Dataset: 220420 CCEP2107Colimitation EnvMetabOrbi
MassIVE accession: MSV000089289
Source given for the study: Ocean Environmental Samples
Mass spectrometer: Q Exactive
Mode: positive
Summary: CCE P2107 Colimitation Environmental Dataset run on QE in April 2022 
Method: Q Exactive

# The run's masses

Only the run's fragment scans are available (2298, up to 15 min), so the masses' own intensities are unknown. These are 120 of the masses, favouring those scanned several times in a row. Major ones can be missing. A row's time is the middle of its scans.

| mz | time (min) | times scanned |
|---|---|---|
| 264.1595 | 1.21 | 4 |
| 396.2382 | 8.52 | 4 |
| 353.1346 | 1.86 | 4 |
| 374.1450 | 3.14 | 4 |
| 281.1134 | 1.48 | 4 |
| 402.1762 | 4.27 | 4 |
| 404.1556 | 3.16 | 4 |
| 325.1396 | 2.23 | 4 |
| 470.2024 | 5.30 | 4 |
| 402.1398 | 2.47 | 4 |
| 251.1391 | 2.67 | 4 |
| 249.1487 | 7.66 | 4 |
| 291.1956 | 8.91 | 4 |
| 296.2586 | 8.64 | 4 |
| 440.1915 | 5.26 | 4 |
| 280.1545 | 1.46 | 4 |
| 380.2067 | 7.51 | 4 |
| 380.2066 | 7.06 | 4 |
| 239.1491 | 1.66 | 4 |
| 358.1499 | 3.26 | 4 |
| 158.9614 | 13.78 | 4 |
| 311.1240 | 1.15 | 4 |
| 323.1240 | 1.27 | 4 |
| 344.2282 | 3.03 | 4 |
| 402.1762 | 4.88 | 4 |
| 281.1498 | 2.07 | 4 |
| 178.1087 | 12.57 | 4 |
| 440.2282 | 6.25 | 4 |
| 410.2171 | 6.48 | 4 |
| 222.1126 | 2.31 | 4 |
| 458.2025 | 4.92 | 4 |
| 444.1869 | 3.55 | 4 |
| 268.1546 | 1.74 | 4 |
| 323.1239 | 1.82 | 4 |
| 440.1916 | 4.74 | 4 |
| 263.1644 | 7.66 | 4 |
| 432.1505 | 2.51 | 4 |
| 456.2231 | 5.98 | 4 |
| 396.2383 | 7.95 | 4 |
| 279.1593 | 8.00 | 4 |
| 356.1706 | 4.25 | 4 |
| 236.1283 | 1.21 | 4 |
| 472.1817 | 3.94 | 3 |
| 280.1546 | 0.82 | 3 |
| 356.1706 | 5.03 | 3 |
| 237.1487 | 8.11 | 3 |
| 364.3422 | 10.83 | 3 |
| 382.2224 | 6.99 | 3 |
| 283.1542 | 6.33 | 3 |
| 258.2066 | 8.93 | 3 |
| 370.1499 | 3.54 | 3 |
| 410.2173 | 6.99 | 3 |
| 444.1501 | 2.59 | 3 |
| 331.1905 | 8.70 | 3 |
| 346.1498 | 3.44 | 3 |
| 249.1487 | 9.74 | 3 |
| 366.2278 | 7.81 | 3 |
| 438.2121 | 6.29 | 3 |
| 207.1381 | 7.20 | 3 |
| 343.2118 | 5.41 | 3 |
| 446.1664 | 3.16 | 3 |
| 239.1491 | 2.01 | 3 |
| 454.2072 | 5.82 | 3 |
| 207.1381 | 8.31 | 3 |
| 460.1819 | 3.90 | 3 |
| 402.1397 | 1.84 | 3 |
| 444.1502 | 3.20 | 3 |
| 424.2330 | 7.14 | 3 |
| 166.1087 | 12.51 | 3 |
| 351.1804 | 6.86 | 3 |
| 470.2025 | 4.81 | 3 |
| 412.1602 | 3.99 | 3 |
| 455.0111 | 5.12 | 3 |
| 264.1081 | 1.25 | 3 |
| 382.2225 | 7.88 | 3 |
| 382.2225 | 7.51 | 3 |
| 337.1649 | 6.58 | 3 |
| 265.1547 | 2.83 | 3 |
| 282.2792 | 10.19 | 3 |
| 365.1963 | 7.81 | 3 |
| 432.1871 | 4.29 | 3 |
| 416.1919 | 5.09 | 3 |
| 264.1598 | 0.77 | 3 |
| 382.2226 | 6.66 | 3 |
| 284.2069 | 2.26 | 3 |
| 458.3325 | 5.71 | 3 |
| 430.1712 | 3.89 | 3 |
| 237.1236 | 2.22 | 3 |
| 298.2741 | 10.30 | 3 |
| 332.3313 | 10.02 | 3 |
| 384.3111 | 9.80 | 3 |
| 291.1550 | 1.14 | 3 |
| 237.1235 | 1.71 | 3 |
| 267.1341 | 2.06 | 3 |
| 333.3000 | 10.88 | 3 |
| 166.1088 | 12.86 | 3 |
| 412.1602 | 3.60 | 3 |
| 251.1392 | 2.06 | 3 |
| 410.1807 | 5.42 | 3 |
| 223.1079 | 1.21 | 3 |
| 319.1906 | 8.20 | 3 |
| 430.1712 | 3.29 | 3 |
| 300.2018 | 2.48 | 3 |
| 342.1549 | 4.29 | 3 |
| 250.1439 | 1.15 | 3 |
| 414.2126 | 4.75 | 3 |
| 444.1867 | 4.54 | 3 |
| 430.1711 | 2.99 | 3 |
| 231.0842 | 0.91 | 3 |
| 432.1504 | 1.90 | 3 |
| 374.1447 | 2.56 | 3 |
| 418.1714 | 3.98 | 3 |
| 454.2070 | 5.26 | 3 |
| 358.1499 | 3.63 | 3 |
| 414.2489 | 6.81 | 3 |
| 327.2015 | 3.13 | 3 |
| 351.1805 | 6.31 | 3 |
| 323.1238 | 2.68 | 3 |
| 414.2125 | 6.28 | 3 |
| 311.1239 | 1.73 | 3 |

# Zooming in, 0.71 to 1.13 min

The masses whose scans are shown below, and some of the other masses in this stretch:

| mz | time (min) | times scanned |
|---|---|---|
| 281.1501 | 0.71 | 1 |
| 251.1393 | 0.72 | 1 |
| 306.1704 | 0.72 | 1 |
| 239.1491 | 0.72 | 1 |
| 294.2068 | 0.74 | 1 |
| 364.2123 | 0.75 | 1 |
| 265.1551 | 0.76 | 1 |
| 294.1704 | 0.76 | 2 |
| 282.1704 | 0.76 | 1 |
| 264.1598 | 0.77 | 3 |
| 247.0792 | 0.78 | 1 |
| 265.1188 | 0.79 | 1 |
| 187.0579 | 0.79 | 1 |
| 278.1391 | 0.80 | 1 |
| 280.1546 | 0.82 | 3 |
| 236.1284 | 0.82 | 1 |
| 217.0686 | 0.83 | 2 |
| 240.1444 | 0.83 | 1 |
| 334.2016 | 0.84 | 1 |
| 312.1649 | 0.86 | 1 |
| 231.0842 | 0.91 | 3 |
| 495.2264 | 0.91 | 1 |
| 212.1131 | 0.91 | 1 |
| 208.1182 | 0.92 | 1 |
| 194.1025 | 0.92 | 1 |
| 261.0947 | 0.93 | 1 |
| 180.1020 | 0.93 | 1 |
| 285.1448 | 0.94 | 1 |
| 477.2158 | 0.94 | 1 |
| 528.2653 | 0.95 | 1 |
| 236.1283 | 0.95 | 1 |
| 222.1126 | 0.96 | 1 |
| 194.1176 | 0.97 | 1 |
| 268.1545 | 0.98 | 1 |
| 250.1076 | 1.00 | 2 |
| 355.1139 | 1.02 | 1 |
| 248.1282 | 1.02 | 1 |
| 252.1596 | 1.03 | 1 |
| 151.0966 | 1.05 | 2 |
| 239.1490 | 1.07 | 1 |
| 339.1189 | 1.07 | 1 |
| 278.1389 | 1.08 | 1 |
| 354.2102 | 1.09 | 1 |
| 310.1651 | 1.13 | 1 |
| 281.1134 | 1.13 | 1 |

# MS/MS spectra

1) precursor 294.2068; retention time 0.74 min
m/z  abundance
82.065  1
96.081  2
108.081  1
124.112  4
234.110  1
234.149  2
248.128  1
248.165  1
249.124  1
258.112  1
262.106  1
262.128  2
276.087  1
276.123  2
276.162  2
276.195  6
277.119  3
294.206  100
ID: Mass differences fit C2H6O to 248.165. Best ion formula, uncertain: C17H28NO3+.

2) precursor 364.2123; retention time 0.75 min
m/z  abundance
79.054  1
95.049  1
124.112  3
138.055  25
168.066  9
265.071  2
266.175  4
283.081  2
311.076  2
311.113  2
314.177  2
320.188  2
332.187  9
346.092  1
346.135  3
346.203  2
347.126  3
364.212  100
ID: Mass differences fit CH4O to 332.187. Likely formula C20H29NO5 ([M+H]+, ion C20H30NO5+). (p = 0.83)

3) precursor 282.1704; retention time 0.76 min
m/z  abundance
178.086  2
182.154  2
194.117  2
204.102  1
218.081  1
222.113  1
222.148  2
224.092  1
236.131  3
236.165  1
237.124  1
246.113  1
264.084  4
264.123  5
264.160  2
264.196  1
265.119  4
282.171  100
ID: Mass differences fit H2O to 264.160, CH2O2 to 236.165. Likely formula C15H23NO4 ([M+H]+, ion C15H24NO4+). (p = 0.71)

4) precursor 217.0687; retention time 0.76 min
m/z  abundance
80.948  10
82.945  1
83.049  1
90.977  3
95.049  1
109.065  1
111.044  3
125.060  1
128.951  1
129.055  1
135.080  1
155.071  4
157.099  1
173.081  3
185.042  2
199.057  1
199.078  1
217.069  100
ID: Mass differences fit CH4O to 185.042. Assigned ions: 199.057 C7H12NaO5+, 185.042 C6H10NaO5+, 129.055 C6H9O3+, 111.044 C6H7O2+, 95.049 C6H7O+, 83.049 C5H7O+. Best ion formula, uncertain: C7H14NaO6+.

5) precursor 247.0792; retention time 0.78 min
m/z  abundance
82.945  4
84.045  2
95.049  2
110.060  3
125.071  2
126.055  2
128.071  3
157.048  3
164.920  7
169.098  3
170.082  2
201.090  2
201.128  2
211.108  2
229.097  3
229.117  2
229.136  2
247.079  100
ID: Small ions: 170.082 C8H12NO3+, 128.071 C6H10NO2+, 126.055 C6H8NO2+, 110.060 C6H8NO+, 84.045 C4H6NO+. Commonly read as 84.045 (glutamate or glutamine fragment), though other structures fit. No formula scored well. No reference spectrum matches.

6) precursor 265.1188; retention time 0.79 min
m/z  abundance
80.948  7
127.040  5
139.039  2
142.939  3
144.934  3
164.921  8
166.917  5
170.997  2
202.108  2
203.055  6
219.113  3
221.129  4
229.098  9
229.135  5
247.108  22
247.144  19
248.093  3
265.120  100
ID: Mass differences fit H2O to 247.108, 2 H2O to 229.098, CO2 to 221.129, CH2O2 to 219.113. The ion is C13H17N2O4+. This scan alone may not settle the call.

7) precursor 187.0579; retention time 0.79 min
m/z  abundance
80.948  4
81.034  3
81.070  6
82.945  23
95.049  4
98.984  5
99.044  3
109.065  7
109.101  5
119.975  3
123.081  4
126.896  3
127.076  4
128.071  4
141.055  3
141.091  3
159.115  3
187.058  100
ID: Best ion formula, uncertain: C6H12NaO5+. This scan alone may not settle the call.

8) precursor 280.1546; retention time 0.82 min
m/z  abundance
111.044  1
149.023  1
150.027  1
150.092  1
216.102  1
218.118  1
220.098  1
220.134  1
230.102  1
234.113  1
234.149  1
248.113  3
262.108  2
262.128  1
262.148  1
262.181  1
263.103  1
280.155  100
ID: Mass differences fit CH2O2 to 234.149, C2H6O to 234.113, C2H4O2 to 220.134. Assigned product ions: 234.149 C14H20NO2+, 220.134 C13H18NO2+. Best ion formula, uncertain: C15H22NO4+. (p = 0.81)

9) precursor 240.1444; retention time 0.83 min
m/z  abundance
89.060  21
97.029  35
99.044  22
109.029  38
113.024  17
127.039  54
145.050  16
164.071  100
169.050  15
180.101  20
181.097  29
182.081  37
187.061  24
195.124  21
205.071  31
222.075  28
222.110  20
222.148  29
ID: Best ion formula, uncertain: C9H22NO6+. The call may need more than this one scan.

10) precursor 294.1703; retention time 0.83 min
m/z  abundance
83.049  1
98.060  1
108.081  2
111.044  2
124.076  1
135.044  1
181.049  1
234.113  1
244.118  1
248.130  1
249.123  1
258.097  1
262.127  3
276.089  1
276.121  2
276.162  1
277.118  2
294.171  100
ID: Mass differences fit C2H6O to 248.130. Peaks explained: 234.113 C13H16NO3+, 135.044 C8H7O2+, 111.044 C6H7O2+, 108.081 C7H10N+. Best ion formula, uncertain: C16H24NO4+. (p = 0.57)

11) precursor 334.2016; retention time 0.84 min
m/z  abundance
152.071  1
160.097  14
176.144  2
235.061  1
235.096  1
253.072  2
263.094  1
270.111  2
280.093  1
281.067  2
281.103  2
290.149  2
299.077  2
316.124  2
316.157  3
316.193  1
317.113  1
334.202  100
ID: Likely formula C19H27NO4 ([M+H]+, ion C19H28NO4+).

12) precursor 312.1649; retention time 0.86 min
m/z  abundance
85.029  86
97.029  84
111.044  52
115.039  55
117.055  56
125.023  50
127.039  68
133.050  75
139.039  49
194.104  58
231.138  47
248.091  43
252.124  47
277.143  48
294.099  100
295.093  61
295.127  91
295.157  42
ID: Best ion formula, uncertain: C12H26NO8+. Another ion of the same compound would help confirm this.

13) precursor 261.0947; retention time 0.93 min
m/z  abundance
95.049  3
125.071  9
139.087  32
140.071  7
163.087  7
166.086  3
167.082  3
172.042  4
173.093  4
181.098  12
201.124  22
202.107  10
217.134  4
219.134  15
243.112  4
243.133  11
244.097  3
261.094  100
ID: Best ion formula, uncertain: C9H18NaO7+.

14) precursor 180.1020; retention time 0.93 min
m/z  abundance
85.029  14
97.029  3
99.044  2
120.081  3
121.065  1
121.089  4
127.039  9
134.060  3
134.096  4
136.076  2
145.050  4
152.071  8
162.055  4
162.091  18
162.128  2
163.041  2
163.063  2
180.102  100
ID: Mass differences fit H2O to 162.091, C2H4 to 152.071, CH2O2 to 134.096, C2H6O to 134.060. Small ions: 152.071 C8H10NO2+, 134.096 C9H12N+, 120.081 C8H10N+, 97.029 C5H5O2+, 85.029 C4H5O2+. No formula scored well. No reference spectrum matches.

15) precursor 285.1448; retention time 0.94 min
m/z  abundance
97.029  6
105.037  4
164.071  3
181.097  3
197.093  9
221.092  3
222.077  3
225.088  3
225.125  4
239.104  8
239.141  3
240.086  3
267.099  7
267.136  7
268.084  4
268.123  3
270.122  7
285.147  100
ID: Mass differences fit C2H7N to 240.086, CH2O2 to 239.141, C2H6O to 239.104, C2H4O2 to 225.125. Small ions: 97.029 C5H5O2+. No formula scored well. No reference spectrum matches.

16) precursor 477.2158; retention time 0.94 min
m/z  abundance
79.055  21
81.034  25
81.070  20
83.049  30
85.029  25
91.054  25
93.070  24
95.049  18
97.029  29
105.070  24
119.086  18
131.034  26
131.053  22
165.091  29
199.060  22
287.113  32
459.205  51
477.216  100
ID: Mass differences fit H2O to 459.205. Small ions: 165.091 C10H13O2+, 131.034 C5H7O4+, 97.029 C5H5O2+, 91.054 C7H7+, 83.049 C5H7O+. Commonly read as 91.054 (benzyl or tropylium), though other structures fit. Candidate ion formulas, none certain: C22H37O9S+, score 0.34. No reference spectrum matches.

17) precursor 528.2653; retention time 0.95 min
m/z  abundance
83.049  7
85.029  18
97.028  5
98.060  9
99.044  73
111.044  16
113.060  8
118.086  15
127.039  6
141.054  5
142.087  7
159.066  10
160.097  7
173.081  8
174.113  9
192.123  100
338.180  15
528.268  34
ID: Fragment formulas: 192.123 C8H18NO4+, 111.044 C6H7O2+, 99.044 C5H7O2+, 85.029 C4H5O2+. The ion is C22H42NO13+. (p = 0.99) Likely class: Organooxygen compounds.

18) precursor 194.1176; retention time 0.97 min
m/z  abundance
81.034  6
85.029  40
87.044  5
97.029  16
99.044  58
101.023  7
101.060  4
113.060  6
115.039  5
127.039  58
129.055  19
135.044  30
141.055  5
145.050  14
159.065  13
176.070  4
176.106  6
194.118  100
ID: Mass differences fit C3H9N to 135.044. Small ions: 113.060 C6H9O2+, 99.044 C5H7O2+, 97.029 C5H5O2+, 85.029 C4H5O2+, 81.034 C5H5O+. No formula scored well. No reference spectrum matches.

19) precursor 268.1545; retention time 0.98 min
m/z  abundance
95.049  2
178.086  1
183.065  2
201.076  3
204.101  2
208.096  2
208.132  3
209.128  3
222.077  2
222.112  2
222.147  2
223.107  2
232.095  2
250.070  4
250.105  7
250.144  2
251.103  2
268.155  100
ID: Mass differences fit H2O to 250.144, C2H6O to 222.112, C2H4O2 to 208.132. The ion is C14H22NO4+. This scan alone may not settle the call.

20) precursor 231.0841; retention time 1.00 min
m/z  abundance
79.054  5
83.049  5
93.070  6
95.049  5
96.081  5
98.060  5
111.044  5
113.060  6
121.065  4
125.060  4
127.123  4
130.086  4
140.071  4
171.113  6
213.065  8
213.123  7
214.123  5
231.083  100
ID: Best ion formula, uncertain: C8H16NaO6+. This scan alone may not settle the call.

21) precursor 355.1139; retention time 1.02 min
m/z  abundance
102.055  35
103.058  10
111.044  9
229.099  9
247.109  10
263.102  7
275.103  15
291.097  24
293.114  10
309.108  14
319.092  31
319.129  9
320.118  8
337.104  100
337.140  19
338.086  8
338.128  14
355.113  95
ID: Fragment formulas: 337.104 C15H17N2O7+, 102.055 C4H8NO2+. Likely formula C15H18N2O8 ([M+H]+, ion C15H19N2O8+). (p = 0.84)

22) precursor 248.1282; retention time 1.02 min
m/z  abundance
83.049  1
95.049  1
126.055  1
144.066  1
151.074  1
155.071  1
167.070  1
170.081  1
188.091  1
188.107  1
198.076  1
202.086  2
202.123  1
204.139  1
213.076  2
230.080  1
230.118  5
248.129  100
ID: Fragment formulas: 230.118 C14H16NO2+, 202.086 C12H12NO2+. The ion is C14H18NO3+. (p = 0.97).
Chance of each structure for C14H17NO3 [M+H]+:
  O=C1C=C2C(CCN3C(=O)CC4CCCCC243)O1 (12%)
  O=C1CCC23C4=C(CCN2CCC3C1)COC4=O (6%)
  not listed (82%)

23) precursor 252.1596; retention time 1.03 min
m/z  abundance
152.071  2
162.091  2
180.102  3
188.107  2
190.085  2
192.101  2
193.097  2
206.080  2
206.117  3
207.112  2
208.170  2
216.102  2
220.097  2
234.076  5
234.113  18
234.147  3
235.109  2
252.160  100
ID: Mass differences fit C2H6O to 206.117. Peaks explained: 206.117 C12H16NO2+, 180.102 C10H14NO2+, 162.091 C10H12NO+. Best ion formula, uncertain: C14H22NO3+.

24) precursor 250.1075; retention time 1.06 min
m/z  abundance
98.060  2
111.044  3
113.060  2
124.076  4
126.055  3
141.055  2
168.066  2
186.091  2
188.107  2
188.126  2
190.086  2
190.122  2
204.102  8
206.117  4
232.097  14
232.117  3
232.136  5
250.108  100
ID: Assigned product ions: 232.097 C13H14NO3+, 204.102 C12H14NO2+, 124.076 C7H10NO+. The ion is C13H16NO4+. (p = 0.99)

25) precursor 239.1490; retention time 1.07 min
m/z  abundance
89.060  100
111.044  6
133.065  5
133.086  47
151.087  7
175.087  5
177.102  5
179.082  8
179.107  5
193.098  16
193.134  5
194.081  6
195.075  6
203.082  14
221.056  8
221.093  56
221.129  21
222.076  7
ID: Small ions: 151.087 C8H11N2O+, 89.060 C4H9O2+. Commonly read as 89.060 (polyethylene glycol unit), though other structures fit. No formula scored well. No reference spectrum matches.

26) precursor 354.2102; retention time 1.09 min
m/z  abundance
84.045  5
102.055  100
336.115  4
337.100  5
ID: Small ions: 102.055 C4H8NO2+, 84.045 C4H6NO+. Candidate ion formulas, none certain: C19H32NO3S+, score 0.43. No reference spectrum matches.

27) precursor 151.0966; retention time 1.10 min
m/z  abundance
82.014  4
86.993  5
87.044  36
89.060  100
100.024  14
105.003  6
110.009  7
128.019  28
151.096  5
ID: [M+H]+ of C6H14O4, probably Triethylene glycol, OCCOCCOCCO. (p = 0.80). Likely class: Organooxygen compounds.
Chance of each structure for C6H14O4 [M+H]+:
  Triethylene glycol, OCCOCCOCCO (80%)
  not listed (20%)

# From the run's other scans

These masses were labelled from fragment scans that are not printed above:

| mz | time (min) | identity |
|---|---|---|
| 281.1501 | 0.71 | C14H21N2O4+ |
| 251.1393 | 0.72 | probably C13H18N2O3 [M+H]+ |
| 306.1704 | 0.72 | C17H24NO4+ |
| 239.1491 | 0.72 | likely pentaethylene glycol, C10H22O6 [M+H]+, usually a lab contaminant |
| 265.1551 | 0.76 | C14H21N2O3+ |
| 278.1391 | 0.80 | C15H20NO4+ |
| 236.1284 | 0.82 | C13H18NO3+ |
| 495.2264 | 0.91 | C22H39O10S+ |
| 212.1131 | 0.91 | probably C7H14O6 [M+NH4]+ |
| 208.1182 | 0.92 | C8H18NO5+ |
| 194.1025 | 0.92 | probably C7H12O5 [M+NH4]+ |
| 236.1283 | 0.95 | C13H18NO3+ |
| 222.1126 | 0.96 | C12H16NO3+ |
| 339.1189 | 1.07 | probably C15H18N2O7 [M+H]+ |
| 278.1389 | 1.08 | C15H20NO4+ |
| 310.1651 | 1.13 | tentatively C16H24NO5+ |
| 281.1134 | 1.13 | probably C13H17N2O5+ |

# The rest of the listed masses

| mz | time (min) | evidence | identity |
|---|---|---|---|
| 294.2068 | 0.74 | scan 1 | tentatively C17H28NO3+ |
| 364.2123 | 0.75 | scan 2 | probably C20H29NO5 [M+H]+ |
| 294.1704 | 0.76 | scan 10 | tentatively C16H24NO4+ |
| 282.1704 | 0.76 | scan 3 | probably C15H23NO4 [M+H]+ |
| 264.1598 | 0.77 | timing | probably [M+H-H2O]+ of the molecule that gives 282.1704 (C15H23NO4) |
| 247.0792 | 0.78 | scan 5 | not assigned |
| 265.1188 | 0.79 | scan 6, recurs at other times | probably C13H17N2O4+ (perhaps background, or a peak's tail) |
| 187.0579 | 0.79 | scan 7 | tentatively C6H12NaO5+ |
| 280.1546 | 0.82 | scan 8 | tentatively C15H22NO4+ |
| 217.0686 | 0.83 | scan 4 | tentatively C7H14NaO6+ |
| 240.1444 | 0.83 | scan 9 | tentatively C9H22NO6+ |
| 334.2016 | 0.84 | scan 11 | probably C19H27NO4 [M+H]+ |
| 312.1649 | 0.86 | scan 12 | tentatively C12H26NO8+ |
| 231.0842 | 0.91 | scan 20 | tentatively C8H16NaO6+ |
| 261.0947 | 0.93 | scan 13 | tentatively C9H18NaO7+ |
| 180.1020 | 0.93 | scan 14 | not assigned |
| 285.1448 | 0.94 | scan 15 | not assigned |
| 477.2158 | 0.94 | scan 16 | not assigned |
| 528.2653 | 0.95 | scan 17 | C22H42NO13+ |
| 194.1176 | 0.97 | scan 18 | not assigned |
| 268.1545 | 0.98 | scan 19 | probably C14H22NO4+ |
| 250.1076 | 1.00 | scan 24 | C13H16NO4+ |
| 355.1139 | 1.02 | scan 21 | probably C15H18N2O8 [M+H]+ |
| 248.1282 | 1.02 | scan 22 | C14H18NO3+ |
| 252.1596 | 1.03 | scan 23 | tentatively C14H22NO3+ |
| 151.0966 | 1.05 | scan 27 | likely Triethylene glycol, C6H14O4 [M+H]+, usually a lab contaminant |
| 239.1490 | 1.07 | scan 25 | not assigned |
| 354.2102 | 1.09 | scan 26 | not assigned |

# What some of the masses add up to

- At 0.76 min, 2 masses probably come from one molecule, C15H23NO4: 282.1704 [M+H]+ and 264.1598 [M+H-H2O]+.